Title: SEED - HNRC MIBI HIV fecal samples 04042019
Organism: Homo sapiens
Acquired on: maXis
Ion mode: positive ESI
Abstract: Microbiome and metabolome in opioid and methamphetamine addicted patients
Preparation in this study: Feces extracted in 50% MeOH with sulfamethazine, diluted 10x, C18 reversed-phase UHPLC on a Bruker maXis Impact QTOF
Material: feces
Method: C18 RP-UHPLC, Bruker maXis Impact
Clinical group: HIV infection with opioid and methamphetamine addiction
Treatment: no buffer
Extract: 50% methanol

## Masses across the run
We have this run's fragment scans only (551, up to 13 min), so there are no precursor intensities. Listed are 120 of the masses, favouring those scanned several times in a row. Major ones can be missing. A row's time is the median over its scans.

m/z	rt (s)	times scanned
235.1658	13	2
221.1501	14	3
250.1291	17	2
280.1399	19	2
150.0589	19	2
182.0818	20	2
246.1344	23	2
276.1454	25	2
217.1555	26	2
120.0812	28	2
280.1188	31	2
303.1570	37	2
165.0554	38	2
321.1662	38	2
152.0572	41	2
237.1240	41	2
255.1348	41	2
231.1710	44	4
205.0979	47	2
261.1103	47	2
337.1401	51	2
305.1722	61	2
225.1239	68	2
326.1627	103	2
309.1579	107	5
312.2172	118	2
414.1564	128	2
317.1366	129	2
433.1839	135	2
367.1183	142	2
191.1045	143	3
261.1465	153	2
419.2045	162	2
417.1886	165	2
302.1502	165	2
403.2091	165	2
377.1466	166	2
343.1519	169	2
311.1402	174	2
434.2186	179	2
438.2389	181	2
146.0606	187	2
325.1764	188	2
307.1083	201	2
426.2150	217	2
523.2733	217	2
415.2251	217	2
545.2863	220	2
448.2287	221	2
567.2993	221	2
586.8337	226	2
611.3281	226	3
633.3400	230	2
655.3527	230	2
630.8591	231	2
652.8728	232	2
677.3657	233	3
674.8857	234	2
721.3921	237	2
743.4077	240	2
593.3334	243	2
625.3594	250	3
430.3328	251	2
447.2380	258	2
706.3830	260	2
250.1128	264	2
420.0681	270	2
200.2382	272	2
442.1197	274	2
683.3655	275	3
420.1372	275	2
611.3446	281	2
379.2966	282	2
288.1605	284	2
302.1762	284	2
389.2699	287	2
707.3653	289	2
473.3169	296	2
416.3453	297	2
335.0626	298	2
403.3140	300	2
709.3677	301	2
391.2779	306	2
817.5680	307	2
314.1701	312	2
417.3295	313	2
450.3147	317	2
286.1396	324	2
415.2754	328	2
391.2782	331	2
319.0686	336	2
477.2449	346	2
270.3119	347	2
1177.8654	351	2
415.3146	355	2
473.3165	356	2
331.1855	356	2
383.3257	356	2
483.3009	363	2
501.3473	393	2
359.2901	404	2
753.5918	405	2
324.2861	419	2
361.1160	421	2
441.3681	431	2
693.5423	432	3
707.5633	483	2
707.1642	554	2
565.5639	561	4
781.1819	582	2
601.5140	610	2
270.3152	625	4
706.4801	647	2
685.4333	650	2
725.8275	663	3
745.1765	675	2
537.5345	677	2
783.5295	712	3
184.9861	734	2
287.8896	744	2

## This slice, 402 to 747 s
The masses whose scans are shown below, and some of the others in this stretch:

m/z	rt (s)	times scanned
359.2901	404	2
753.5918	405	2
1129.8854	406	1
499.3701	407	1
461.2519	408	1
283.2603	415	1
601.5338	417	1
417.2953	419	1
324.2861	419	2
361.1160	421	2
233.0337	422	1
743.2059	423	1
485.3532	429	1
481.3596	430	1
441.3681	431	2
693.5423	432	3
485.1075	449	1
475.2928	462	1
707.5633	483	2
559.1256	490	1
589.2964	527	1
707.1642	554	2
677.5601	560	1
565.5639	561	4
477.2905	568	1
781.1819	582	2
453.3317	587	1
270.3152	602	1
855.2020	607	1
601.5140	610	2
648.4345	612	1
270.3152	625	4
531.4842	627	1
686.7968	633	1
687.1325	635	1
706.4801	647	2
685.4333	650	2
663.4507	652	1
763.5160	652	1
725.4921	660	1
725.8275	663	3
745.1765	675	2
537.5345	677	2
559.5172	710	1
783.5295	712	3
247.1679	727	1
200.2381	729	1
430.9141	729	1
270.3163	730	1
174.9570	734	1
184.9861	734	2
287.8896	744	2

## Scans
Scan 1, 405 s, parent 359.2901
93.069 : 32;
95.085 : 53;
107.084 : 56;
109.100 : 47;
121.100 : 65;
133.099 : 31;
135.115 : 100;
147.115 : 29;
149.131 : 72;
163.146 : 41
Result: Not annotated.

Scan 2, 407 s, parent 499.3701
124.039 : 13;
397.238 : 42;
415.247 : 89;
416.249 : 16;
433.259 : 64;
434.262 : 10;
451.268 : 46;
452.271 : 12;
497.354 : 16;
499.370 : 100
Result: Small ions: 124.039 C6H6NO2+.

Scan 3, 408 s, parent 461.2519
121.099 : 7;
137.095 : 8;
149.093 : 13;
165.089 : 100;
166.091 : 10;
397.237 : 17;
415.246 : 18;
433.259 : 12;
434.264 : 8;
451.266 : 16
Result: Mass differences fit CH2O2 to 415.246, CH2O2 + H2O to 397.237.

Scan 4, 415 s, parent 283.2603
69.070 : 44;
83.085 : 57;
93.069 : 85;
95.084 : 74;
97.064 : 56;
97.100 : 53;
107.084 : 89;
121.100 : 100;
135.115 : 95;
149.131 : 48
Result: Small ions: 69.070 C5H9+.

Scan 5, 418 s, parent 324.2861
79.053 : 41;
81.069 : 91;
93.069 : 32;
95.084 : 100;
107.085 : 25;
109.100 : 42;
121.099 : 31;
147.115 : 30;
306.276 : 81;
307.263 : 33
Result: Mass differences fit H2O to 306.276.

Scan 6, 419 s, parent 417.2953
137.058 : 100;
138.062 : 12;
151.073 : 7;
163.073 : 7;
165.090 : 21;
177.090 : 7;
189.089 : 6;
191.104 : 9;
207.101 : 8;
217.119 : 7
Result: Not annotated.

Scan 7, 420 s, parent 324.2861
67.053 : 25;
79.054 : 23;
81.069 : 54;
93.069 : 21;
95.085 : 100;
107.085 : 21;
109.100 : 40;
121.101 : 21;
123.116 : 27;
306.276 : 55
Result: Mass differences fit H2O to 306.276. Small ions: 79.054 C6H7+.

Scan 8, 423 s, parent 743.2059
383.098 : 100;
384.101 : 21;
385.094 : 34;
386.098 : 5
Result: Best ion formula, uncertain: C32H39O20+.
Peak assignments:
- 383.098 C17H19O10+

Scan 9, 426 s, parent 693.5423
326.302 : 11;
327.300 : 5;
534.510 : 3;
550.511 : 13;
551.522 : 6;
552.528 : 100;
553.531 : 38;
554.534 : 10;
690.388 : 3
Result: Likely inorganic or metal-containing ion. A better scan would help confirm this.

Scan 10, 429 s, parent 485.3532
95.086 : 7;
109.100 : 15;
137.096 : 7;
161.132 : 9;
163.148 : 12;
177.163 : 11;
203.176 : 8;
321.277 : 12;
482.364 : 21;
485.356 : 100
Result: Small ions: 137.096 C9H13O+, 95.086 C7H11+.

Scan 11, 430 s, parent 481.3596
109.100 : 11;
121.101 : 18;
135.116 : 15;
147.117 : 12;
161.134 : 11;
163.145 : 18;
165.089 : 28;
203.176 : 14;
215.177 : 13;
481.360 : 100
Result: Small ions: 163.145 C7H19N2O2+, 147.117 C11H15+.

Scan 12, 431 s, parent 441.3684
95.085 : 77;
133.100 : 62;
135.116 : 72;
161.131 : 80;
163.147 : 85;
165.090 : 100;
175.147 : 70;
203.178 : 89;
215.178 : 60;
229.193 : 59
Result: No annotation.

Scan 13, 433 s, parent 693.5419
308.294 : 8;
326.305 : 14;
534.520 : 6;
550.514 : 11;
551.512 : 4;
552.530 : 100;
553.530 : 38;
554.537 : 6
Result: Likely inorganic or metal-containing ion.

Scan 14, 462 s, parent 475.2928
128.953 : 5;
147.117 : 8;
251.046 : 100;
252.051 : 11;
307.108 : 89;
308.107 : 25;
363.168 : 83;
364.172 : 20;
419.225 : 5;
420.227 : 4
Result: Small ions: 147.117 C11H15+. Tentative formulas, best first: C25H39N4O5+ 0.09.

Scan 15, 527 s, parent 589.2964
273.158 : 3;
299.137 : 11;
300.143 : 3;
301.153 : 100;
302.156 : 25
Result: Unknown.

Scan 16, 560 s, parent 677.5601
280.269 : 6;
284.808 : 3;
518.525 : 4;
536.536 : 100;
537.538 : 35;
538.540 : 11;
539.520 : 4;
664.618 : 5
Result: Composition C37H78N2O6P+; not identified further.

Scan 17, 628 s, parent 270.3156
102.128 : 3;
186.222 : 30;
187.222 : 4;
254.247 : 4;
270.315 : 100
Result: Best ion formula, uncertain: C18H40N+.
Peak assignments:
- 270.315 C18H40N+ (precursor)
- 186.222 C12H28N+ (C6H12 lost)
- 102.128 C6H16N+

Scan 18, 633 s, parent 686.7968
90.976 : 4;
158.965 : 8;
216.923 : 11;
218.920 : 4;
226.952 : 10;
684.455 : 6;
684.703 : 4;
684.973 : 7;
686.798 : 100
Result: Likely inorganic or metal-containing ion.

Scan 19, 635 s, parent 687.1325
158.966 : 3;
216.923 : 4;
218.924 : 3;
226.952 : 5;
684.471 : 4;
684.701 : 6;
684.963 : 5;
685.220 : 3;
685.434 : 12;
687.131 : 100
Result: Likely inorganic or metal-containing ion.

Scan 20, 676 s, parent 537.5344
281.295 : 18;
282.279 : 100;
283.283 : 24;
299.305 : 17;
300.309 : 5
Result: Tentatively N-[2-(hexadecanoylamino)ethyl]hexadecanamide, CCCCCCCCCCCCCCCC(=O)NCCNC(=O)CCCCCCCCCCCCCCC or a related isomer (C34H68N2O2, [M+H]+).
Peak assignments:
- 282.279 C18H36NO+
- 281.295 C18H37N2+

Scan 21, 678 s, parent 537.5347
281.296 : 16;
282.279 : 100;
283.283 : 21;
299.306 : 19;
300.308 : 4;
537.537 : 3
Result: Tentatively N-[2-(hexadecanoylamino)ethyl]hexadecanamide, CCCCCCCCCCCCCCCC(=O)NCCNC(=O)CCCCCCCCCCCCCCC or a related isomer (C34H68N2O2, [M+H]+). Likely class: Fatty Acyls.
Peak assignments:
- 537.537 C34H69N2O2+ (precursor)
- 299.306 C18H39N2O+
- 282.279 C18H36NO+
- 281.296 C18H37N2+

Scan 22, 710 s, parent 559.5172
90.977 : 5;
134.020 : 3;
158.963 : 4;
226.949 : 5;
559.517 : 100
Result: Likely inorganic or metal-containing ion.

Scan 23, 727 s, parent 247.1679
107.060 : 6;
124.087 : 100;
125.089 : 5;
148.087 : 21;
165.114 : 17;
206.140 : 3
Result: Best ion formula, uncertain: C12H19N6+.
Peak assignments:
- 165.114 C8H13N4+ (C4H6N2 lost)
- 148.087 C8H10N3+ (C4H9N3 lost)
- 124.087 C6H10N3+
- 107.060 C6H7N2+

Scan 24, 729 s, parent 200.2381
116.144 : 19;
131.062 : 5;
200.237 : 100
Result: Composition C13H30N+; not identified further. Likely class: Organonitrogen compounds. A better scan would help confirm this.
Peak assignments:
- 200.237 C13H30N+ (precursor)
- 116.144 C7H18N+ (C6H12 lost)

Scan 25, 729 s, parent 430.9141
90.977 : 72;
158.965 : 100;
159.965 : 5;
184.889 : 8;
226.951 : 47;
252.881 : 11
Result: Likely salt cluster ion.

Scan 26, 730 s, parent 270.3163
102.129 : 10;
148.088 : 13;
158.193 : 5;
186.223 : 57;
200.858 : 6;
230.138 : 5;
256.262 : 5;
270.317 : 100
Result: Composition C18H40N+; not identified further. A better scan would help confirm this.
Peak assignments:
- 270.317 C18H40N+ (precursor)
- 186.223 C12H28N+ (C6H12 lost)
- 102.129 C6H16N+

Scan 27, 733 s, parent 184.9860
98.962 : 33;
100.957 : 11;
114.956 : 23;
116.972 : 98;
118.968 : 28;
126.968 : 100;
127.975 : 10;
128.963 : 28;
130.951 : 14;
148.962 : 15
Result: Likely inorganic or metal-containing ion.

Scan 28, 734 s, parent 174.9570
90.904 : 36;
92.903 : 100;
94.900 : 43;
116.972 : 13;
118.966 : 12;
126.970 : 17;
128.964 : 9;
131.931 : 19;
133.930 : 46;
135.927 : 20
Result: Likely inorganic or metal-containing ion.

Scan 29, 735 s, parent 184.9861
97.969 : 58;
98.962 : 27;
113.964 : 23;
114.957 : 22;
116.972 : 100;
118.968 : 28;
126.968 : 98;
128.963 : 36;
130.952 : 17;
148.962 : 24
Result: Likely inorganic or metal-containing ion.

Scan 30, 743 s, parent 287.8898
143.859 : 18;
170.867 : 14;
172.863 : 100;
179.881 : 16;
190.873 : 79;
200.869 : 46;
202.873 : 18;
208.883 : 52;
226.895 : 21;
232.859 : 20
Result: Likely inorganic or metal-containing ion.

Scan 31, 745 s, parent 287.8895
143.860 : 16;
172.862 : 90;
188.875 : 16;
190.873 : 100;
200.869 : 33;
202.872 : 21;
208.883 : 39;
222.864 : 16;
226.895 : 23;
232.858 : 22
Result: Likely inorganic or metal-containing ion.

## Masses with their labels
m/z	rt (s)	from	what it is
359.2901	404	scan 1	unknown
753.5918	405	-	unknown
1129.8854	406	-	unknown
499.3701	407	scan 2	unknown
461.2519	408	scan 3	unknown
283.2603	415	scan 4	unknown
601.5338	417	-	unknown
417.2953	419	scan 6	unknown
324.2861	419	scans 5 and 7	unknown
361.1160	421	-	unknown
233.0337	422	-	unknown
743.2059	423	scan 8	tentatively C32H39O20+
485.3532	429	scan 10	unknown
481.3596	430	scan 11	unknown
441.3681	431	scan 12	unknown
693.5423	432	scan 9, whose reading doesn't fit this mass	unknown
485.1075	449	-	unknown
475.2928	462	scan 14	unknown
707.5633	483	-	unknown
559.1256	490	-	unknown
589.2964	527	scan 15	unknown
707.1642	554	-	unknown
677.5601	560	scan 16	probably C37H78N2O6P+
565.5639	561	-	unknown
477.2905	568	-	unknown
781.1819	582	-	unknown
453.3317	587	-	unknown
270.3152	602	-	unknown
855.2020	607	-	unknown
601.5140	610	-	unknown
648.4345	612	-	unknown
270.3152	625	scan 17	tentatively C18H40N+
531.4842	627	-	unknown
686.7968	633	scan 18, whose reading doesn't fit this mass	unknown
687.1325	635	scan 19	probably an inorganic or metal-containing ion
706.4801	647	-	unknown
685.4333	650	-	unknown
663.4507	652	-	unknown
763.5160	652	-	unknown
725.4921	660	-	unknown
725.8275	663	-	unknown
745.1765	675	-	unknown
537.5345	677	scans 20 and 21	tentatively N-[2-(hexadecanoylamino)ethyl]hexadecanamide or an isomer, C34H68N2O2 [M+H]+, usually a lab contaminant
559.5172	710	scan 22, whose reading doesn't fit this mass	unknown
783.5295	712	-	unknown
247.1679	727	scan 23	tentatively C12H19N6+
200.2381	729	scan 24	probably C13H30N+
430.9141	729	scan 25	probably a salt cluster ion
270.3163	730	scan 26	probably C18H40N+
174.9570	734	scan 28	probably an inorganic or metal-containing ion
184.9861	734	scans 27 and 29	probably an inorganic or metal-containing ion
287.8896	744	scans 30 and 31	probably an inorganic or metal-containing ion